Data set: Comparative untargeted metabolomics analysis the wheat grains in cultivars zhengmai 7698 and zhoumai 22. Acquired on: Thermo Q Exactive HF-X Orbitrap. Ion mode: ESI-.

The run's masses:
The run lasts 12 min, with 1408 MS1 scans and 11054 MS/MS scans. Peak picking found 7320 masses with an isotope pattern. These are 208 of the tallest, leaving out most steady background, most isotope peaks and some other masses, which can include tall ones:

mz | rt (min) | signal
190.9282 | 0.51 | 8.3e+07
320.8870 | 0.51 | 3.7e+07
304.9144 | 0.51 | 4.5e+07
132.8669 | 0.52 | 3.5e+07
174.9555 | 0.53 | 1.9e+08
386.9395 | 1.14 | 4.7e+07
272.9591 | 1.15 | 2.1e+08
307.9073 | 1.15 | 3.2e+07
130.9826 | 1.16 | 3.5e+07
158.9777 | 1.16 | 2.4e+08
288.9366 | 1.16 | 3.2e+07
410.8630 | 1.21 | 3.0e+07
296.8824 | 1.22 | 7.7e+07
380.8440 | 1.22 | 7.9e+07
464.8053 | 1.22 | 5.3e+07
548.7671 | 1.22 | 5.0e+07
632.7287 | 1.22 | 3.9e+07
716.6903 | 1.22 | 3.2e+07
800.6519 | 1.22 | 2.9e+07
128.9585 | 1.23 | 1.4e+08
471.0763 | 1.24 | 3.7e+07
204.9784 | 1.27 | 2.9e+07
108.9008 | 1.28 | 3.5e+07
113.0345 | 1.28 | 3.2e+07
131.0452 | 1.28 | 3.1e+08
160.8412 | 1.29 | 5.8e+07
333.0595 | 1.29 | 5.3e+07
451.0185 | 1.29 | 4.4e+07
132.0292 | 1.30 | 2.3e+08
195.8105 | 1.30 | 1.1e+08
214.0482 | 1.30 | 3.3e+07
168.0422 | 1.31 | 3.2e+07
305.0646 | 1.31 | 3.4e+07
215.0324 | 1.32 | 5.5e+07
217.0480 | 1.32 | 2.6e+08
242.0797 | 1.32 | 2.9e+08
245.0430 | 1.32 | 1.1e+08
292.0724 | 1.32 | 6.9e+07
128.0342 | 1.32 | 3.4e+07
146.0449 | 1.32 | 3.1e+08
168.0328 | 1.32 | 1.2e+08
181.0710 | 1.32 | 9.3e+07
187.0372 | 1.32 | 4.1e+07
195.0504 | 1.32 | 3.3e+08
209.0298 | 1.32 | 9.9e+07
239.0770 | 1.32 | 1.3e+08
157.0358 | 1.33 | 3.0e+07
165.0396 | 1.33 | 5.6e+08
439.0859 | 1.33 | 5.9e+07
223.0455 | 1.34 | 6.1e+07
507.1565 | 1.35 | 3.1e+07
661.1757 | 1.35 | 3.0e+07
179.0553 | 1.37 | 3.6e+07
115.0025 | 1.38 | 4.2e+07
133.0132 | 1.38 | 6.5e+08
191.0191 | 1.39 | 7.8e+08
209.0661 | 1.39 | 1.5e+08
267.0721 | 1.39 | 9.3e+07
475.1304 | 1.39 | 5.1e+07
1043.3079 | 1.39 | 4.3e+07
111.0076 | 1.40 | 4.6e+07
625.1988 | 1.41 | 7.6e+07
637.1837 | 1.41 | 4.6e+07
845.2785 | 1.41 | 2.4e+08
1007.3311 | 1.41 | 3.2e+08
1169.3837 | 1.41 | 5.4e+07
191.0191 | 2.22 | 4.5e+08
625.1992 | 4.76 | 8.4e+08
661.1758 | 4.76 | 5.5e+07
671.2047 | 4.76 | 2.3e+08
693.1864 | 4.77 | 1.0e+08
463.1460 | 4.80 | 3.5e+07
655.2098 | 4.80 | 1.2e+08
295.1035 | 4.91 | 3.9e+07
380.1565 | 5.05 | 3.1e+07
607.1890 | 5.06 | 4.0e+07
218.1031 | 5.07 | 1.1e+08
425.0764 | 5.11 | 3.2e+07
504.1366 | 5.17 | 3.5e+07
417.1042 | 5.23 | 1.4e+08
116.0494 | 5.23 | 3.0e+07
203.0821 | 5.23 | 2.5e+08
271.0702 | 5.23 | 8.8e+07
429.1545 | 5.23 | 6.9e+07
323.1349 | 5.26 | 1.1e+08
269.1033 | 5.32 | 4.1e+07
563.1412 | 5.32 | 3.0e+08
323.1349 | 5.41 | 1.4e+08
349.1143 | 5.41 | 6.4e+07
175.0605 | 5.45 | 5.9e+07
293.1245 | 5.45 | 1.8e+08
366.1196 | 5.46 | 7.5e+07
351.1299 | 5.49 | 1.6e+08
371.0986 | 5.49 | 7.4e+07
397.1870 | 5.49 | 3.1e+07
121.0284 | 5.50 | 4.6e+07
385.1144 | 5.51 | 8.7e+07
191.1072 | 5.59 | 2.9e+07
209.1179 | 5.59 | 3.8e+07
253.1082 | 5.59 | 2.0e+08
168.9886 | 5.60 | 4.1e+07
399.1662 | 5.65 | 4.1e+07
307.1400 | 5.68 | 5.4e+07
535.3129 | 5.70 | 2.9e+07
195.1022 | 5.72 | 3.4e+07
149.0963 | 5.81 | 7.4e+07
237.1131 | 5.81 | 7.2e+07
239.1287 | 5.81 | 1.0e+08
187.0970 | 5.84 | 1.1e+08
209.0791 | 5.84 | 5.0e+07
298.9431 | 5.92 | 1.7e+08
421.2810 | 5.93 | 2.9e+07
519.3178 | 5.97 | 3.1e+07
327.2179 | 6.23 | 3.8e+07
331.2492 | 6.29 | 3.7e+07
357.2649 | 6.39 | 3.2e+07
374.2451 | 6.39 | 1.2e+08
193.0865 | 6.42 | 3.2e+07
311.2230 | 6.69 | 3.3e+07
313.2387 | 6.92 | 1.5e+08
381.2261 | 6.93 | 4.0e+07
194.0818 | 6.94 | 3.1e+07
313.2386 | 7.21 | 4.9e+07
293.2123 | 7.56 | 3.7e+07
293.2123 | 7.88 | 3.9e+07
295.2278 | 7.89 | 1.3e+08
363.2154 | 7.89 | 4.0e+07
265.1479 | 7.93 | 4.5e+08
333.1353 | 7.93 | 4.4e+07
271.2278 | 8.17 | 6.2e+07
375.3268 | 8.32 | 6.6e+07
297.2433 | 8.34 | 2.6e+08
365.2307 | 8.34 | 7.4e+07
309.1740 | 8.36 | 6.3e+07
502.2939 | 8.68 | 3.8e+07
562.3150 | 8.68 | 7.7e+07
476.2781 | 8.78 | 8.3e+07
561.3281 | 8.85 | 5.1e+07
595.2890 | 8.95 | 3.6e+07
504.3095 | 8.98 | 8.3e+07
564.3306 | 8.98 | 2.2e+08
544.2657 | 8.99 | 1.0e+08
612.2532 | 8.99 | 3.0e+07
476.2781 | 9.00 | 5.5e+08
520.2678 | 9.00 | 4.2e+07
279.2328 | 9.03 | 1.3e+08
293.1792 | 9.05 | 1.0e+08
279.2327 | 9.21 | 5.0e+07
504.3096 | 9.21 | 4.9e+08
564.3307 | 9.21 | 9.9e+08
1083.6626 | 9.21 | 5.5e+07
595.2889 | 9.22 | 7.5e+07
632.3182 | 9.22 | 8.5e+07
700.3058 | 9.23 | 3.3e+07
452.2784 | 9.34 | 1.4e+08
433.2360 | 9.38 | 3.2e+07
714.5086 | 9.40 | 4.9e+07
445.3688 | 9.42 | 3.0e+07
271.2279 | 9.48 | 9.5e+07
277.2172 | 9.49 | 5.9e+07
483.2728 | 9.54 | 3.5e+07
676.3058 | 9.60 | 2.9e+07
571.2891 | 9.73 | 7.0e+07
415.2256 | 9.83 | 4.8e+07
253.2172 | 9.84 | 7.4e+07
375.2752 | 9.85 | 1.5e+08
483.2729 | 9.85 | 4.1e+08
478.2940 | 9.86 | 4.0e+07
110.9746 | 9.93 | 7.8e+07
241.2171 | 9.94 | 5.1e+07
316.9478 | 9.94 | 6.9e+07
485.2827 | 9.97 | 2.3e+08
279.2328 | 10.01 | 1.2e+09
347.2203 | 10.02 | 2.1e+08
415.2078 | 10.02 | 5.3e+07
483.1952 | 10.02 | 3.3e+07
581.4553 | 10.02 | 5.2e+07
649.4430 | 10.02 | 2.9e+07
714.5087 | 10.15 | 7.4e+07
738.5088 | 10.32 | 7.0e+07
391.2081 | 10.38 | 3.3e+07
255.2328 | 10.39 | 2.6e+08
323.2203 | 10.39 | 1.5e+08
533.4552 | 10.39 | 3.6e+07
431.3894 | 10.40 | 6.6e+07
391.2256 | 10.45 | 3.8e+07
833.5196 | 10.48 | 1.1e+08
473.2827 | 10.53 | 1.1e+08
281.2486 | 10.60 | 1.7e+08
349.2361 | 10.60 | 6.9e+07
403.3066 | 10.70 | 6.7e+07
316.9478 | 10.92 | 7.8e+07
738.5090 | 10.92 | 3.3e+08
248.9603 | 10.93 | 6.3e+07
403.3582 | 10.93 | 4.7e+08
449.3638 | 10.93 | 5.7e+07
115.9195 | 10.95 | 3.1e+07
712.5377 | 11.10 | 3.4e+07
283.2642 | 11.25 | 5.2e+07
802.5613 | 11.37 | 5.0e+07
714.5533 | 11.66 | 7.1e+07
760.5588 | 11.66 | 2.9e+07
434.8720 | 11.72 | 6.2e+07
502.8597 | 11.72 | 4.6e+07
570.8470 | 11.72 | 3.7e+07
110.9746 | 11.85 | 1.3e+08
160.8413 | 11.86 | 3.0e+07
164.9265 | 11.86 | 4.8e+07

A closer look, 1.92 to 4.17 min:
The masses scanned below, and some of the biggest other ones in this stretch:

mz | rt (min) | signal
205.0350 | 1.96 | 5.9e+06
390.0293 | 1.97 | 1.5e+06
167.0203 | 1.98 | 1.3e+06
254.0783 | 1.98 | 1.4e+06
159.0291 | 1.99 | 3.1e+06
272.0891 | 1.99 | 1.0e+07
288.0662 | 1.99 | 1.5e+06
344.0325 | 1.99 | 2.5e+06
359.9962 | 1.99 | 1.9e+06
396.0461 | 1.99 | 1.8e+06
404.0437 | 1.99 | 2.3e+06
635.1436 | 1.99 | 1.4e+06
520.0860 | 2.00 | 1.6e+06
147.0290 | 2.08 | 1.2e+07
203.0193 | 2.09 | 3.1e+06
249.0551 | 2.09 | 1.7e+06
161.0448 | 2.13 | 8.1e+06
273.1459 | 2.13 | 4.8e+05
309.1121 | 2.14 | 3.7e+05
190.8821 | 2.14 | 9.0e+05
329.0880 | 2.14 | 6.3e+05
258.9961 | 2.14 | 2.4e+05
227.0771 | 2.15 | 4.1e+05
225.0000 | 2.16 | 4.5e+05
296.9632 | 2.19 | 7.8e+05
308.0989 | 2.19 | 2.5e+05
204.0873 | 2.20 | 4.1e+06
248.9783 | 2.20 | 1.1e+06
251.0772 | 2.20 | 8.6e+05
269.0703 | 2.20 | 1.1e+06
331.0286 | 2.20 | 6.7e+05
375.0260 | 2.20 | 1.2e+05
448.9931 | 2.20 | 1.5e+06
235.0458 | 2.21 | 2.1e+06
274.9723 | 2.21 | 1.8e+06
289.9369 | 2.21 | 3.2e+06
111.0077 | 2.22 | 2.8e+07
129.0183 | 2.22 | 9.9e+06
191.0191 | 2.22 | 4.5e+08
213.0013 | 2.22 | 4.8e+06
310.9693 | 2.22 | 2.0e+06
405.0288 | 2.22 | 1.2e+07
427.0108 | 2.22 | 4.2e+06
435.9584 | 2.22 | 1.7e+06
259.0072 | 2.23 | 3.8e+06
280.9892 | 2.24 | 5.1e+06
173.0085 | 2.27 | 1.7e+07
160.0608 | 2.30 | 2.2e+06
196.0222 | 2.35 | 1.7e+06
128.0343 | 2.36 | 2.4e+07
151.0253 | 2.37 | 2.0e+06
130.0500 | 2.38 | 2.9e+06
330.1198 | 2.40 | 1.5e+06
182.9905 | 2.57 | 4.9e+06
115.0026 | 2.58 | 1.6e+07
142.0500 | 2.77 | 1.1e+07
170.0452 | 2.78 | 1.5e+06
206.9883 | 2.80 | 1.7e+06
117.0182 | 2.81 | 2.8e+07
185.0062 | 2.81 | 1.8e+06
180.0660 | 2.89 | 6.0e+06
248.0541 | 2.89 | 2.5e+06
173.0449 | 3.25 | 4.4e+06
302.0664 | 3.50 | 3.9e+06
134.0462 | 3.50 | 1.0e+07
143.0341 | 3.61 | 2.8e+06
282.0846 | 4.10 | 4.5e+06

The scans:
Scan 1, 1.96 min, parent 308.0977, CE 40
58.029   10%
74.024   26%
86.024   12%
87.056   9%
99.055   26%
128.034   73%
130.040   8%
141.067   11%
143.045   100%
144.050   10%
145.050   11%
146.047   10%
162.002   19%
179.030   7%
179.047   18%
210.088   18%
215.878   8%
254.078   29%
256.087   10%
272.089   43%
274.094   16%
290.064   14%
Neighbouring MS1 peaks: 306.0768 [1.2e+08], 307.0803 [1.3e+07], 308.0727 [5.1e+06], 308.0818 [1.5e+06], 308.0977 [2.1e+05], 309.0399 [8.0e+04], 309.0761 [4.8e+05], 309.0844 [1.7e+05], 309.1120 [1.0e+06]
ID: Neutral losses: C6H12O6 to 128.034. Tentative composition C11H18NO9-. This ion alone may not settle the call. The spectrum may be mixed.

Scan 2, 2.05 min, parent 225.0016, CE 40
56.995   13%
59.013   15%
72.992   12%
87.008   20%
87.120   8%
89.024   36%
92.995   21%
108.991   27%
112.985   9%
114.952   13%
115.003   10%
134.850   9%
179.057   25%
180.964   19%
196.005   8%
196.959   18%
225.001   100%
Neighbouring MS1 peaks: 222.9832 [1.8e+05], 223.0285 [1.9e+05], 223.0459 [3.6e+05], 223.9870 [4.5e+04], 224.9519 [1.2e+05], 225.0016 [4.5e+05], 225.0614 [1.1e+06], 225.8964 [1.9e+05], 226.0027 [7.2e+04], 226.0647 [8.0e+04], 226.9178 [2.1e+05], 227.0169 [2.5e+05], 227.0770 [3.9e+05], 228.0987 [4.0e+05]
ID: The ion is C7H6NaO7-. This ion alone may not settle the call. (p = 0.98)

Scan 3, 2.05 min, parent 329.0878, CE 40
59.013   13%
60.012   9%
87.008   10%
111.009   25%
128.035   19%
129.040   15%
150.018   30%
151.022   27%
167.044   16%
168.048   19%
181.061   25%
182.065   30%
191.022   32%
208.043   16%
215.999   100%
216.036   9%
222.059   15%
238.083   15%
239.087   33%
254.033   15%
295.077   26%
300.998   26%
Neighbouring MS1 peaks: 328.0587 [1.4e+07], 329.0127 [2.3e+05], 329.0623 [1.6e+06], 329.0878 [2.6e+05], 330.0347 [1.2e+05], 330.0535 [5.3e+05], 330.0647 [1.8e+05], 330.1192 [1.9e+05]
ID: Tentative composition C14H17O9-. This scan alone may not settle the call. The spectrum may be mixed.

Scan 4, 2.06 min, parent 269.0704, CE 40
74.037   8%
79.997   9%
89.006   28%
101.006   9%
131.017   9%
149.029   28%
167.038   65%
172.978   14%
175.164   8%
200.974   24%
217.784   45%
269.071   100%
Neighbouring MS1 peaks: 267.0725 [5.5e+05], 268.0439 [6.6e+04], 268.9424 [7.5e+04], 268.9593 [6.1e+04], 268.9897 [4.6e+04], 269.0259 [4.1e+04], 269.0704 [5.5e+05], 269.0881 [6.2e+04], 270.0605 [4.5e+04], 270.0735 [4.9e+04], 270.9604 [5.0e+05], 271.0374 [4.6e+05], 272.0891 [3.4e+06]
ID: Neutral losses: C6H12O6 to 89.006. Tentative composition C9H15O9-. The selected precursor is its M+2 isotope peak.

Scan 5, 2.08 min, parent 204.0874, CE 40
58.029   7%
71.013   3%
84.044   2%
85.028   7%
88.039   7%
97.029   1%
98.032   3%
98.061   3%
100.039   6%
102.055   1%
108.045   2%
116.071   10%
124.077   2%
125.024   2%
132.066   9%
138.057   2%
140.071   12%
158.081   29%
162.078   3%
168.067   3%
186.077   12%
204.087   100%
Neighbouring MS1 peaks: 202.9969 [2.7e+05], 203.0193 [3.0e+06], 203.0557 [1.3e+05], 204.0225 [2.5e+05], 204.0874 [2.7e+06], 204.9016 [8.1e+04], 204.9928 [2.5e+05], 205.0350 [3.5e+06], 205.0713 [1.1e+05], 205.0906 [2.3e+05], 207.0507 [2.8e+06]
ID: Fragment formulas: 186.077 C8H12NO4-, 158.081 C7H12NO3-, 140.071 C7H10NO2-, 132.066 C5H10NO3-, 116.071 C5H10NO2-, 88.039 C3H6NO2-. Tentative composition C8H14NO5-. (p = 0.81)

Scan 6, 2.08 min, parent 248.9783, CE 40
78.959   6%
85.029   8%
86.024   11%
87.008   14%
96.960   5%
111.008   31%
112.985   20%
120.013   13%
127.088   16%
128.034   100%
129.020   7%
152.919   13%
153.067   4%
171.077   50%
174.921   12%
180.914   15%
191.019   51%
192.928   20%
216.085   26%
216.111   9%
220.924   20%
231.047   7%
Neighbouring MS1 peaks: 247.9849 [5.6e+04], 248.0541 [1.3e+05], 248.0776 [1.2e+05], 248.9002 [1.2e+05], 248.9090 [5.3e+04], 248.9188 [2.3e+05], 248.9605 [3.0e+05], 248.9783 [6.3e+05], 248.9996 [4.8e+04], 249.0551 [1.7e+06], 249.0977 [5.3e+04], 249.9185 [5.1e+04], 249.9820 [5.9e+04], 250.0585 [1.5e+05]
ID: Unassigned. The spectrum may be mixed.

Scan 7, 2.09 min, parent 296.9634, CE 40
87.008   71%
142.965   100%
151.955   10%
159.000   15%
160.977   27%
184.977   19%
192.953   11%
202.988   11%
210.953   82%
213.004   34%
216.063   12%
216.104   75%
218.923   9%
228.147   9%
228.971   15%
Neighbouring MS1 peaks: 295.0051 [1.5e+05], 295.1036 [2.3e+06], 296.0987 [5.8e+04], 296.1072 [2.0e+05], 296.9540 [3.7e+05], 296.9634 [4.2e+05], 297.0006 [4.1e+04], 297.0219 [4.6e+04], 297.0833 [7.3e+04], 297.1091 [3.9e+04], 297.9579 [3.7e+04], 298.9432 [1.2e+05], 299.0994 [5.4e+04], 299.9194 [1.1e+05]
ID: Reads as inorganic or metal-containing ion. (p = 0.80) The spectrum may be mixed.

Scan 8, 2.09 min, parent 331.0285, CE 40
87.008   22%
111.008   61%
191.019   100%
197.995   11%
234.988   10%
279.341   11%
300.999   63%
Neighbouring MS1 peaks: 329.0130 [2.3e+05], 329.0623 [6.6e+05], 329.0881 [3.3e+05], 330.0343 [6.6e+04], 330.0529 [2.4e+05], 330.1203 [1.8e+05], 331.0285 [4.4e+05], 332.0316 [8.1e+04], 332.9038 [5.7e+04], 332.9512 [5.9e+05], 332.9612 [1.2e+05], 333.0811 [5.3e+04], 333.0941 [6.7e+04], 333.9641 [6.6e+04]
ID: Unknown.

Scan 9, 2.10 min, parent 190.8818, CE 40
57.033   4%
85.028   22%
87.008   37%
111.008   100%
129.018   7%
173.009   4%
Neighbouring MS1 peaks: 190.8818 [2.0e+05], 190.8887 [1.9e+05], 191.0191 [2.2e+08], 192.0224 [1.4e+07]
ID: No confident match or formula. The spectrum may be mixed.

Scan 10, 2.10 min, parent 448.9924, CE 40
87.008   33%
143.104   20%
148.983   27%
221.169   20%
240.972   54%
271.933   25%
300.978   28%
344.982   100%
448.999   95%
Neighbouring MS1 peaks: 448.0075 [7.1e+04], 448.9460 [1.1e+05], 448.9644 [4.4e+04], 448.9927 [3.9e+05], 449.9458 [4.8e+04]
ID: Reads as inorganic or metal-containing ion. (p = 0.80)

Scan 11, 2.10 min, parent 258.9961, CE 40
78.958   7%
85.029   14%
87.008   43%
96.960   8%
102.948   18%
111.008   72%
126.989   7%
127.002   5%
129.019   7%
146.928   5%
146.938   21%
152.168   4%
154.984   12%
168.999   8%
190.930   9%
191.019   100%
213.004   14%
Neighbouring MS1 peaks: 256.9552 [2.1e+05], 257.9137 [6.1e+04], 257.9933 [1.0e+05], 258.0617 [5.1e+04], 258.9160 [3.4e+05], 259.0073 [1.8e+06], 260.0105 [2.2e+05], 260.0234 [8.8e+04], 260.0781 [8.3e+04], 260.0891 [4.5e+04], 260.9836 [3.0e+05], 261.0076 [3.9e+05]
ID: Ranked ion formulas (unconfirmed): C7H7N4O3S2-, score 0.53. If right, neutral C7H8N4O3S2, [M-H]-. If C7H7N4O3S2-: assigned product ions: 111.008 C5H3O3-, 87.008 C3H3O3-. The spectrum may be mixed.

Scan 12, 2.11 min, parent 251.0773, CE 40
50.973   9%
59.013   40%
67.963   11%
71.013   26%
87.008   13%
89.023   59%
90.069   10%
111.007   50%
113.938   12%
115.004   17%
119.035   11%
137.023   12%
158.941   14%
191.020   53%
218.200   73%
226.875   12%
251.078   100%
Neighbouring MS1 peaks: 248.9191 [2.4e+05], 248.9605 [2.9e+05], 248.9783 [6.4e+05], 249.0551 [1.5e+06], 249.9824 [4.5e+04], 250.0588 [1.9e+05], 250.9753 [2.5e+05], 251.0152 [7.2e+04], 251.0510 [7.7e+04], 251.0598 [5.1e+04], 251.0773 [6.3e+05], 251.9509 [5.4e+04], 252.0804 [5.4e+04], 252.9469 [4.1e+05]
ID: Neutral losses: C5H8O4 to 119.035, C6H10O5 to 89.023, C6H12O6 to 71.013.

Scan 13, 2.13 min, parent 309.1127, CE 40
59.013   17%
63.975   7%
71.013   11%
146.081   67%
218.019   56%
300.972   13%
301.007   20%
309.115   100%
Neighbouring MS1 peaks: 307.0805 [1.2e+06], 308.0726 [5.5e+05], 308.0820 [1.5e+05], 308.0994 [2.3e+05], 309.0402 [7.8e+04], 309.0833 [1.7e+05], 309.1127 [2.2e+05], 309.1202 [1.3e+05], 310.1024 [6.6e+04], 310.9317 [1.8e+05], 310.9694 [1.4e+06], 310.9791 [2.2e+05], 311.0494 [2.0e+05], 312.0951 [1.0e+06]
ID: Unassigned. The spectrum may be mixed.

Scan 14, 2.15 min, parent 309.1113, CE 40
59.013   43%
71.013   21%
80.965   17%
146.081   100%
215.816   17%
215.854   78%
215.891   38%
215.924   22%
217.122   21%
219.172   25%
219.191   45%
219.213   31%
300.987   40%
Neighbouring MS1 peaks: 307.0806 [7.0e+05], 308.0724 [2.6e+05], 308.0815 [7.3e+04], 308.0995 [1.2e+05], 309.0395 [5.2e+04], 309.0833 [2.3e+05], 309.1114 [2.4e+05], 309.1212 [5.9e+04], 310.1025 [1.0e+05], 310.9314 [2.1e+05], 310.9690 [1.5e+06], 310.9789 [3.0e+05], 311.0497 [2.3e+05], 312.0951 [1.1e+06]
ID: Unknown. The spectrum may be mixed.

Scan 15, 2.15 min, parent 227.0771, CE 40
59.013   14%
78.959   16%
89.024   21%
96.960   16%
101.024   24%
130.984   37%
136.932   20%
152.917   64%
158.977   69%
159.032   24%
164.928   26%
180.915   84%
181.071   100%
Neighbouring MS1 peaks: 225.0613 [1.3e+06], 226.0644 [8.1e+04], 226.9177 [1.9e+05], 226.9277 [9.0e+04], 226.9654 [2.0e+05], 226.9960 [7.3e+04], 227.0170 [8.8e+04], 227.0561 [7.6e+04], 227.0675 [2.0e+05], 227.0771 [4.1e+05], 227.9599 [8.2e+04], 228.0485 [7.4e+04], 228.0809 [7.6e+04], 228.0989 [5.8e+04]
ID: Neutral losses: CH2O2 to 181.071. The ion is C7H15O8-. This ion alone may not settle the call. Much of the strong signal is not assigned to this ion. The spectrum may be mixed.

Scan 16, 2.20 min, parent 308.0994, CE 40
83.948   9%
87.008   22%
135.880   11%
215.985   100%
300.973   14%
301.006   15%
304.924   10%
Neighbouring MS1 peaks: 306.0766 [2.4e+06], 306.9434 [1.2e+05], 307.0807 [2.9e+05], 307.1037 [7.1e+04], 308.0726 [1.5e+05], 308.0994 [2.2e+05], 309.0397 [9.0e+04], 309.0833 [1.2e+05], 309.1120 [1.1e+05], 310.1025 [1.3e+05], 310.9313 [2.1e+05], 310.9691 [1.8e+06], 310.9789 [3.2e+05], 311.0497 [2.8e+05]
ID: Tentative composition C11H18NO9-. This scan alone may not settle the call. Much of the strong signal is not assigned to this ion.

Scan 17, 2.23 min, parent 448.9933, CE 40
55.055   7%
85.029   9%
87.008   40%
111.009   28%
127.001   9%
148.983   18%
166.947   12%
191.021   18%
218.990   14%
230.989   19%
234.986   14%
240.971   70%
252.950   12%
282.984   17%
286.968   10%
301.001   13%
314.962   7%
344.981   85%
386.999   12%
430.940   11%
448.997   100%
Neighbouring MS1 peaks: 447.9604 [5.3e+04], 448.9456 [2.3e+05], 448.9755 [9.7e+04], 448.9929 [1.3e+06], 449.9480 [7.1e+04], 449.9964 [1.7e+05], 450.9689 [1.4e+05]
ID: Reads as inorganic or metal-containing ion. This scan alone may not settle the call. (p = 0.78)

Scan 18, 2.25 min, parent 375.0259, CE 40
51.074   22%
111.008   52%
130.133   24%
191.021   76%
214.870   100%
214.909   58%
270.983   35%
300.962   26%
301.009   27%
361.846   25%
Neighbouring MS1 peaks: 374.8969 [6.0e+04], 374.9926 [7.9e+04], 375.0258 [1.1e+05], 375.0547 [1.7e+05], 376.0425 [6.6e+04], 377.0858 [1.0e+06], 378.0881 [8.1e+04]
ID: No annotation. The spectrum may be mixed.

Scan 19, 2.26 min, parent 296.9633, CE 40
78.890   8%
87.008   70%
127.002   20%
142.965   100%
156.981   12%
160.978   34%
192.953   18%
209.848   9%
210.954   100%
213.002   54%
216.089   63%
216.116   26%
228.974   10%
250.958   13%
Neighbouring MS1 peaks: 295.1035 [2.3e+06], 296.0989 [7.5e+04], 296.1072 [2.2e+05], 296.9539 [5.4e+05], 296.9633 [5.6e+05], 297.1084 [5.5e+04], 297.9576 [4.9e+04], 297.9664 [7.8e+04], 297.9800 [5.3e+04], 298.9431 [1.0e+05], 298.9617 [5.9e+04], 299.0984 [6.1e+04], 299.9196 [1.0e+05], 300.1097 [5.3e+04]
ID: Reads as inorganic or metal-containing ion. (p = 0.80) The spectrum may be mixed.

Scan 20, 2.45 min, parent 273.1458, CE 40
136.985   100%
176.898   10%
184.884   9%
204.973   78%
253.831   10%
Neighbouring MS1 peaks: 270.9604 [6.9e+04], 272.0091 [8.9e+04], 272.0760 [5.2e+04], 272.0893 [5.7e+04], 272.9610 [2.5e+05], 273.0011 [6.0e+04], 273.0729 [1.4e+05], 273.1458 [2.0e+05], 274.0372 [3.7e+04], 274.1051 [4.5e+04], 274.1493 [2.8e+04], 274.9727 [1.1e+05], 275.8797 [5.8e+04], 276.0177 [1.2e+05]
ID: Tentative composition C12H21N2O5-. Much of the strong signal is not assigned to this ion. The spectrum may be mixed.

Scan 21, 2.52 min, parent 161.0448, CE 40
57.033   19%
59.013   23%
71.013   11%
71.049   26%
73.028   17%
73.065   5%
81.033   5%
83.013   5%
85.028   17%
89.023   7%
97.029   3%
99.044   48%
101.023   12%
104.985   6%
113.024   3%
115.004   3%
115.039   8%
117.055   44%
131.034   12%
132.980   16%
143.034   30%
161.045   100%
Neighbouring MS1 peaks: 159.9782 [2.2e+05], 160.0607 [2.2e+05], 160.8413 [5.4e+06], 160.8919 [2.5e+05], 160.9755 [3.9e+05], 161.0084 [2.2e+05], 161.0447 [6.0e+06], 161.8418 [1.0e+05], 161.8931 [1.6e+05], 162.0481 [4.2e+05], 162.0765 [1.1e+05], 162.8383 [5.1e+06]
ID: Fragments: 143.034 C6H7O4-, 117.055 C5H9O3-, 99.044 C5H7O2-, 71.049 C4H7O-, 59.013 C2H3O2-, 57.033 C3H5O-. The ion is C6H9O5-. (p = 1.00) Class: Fatty Acyls.

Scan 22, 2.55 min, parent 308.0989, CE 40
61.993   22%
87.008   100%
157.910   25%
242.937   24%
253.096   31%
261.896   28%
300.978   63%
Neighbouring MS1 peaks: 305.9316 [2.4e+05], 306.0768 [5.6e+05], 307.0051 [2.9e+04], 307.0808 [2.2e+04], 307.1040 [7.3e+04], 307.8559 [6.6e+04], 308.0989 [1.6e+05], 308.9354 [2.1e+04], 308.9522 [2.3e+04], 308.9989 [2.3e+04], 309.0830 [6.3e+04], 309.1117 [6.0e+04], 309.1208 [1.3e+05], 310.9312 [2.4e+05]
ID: Tentative composition C11H18NO9-. Much of the strong signal is not assigned to this ion.

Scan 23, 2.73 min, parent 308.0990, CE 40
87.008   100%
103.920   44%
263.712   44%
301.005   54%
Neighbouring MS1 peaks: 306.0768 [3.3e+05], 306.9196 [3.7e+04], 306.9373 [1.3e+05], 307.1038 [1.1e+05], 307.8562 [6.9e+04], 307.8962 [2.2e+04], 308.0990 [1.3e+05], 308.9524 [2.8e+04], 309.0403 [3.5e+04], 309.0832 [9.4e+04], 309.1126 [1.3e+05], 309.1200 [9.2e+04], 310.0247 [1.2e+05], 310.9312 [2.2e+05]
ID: Tentative composition C11H18NO9-.

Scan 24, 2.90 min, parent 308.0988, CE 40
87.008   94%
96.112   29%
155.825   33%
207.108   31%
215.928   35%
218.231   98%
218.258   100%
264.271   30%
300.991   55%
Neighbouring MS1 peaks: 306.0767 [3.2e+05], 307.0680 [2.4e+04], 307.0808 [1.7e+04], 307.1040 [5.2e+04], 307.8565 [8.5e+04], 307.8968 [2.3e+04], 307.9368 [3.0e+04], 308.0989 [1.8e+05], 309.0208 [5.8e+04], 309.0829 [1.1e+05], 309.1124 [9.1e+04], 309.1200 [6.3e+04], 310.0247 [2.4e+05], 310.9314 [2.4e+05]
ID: Tentative composition C11H18NO9-. This scan alone may not settle the call. Much of the strong signal is not assigned to this ion.

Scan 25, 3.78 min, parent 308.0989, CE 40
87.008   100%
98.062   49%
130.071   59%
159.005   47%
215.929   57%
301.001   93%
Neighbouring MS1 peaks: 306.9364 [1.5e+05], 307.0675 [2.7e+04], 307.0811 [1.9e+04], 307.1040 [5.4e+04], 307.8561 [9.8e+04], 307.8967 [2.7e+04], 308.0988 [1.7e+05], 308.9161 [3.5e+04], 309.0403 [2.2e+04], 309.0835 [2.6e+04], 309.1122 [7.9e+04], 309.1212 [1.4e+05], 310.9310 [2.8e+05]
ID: [M-H]- of C11H19NO9; best candidate, uncertain: N-acetylneuraminate, CC(=O)NC1C(O)CC(O)(C(=O)O)OC1C(O)C(O)CO.

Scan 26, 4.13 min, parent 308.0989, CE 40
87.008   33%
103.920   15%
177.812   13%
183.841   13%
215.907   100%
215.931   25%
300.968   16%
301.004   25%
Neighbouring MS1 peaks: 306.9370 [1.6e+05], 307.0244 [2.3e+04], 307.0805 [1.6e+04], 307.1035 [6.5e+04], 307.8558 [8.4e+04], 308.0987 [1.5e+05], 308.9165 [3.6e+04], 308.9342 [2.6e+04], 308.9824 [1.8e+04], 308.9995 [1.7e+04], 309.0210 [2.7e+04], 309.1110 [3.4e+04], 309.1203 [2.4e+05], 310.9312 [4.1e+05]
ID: Likely formula C11H19NO9 ([M-H]-, ion C11H18NO9-). Much of the strong signal is not assigned to this ion.

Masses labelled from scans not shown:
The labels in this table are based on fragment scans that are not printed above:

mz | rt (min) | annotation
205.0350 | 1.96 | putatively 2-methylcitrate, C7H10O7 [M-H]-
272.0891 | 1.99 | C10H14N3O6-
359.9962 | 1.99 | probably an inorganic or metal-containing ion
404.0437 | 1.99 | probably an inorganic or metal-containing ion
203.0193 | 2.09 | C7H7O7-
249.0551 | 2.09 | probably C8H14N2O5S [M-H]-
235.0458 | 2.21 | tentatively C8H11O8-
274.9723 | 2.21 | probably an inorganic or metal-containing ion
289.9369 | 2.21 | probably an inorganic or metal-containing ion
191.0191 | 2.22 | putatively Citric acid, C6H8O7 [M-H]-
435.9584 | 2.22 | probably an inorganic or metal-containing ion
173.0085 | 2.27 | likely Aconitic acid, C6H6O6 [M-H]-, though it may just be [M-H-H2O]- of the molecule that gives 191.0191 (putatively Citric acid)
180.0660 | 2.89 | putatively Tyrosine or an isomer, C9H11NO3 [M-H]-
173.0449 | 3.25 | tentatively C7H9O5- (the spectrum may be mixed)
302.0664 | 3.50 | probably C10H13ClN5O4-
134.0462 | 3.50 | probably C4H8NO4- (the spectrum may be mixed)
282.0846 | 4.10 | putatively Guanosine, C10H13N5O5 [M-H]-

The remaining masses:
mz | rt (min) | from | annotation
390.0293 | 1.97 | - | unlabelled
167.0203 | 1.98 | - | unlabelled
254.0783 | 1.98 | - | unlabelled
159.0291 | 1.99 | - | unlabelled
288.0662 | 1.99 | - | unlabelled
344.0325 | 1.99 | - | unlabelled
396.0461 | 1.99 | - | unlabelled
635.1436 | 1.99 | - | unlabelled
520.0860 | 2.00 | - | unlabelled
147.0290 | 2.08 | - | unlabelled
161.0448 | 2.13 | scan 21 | C6H9O5-
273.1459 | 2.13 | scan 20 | tentatively C12H21N2O5- (the spectrum may be mixed)
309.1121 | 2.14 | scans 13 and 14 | unlabelled
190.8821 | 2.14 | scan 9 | unlabelled
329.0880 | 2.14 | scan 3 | tentatively C14H17O9- (the spectrum may be mixed)
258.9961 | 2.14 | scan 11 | unlabelled
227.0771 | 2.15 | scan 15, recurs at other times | probably C7H15O8- (the spectrum may be mixed) (perhaps background, or a peak's tail)
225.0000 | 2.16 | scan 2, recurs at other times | probably C7H6NaO7- (perhaps background, or a peak's tail)
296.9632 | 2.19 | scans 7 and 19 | probably an inorganic or metal-containing ion
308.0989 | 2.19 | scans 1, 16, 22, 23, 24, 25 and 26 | tentatively N-acetylneuraminate, C11H19NO9 [M-H]-
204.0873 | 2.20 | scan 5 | tentatively C8H14NO5-
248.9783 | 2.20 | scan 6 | unlabelled
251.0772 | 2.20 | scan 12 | unlabelled
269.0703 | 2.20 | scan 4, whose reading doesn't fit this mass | unlabelled
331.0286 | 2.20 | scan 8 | unlabelled
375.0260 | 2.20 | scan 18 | unlabelled
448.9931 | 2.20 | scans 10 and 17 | probably an inorganic or metal-containing ion
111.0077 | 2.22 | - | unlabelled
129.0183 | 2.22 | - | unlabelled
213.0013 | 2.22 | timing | probably [M+Na-2H]- of the molecule that gives 191.0191 (putatively Citric acid)
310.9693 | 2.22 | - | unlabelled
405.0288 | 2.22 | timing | probably [2M+Na-2H]- of the molecule that gives 191.0191 (putatively Citric acid)
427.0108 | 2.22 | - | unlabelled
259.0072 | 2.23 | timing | probably [M-H+HCOONa]- of the molecule that gives 191.0191 (putatively Citric acid)
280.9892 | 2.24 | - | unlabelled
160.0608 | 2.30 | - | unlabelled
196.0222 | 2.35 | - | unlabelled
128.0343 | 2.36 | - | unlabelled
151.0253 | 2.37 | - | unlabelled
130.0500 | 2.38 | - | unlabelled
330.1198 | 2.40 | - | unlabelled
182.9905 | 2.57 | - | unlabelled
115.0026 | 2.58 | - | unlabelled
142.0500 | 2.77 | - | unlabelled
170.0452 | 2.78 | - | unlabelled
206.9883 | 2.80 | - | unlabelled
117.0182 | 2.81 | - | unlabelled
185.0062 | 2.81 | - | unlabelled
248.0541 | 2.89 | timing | probably [M-H+HCOONa]- of the molecule that gives 180.0660 (putatively Tyrosine or an isomer)
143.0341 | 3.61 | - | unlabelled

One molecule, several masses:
- At 2.22 min, 4 masses probably come from one molecule, putatively Citric acid (C6H8O7): 191.0191 [M-H]-, 213.0013 [M+Na-2H]-, 259.0072 [M-H+HCOONa]- and 405.0288 [2M+Na-2H]-.
- At 2.89 min, 2 masses probably come from one molecule, putatively Tyrosine or an isomer (C9H11NO3): 180.0660 [M-H]- and 248.0541 [M-H+HCOONa]-.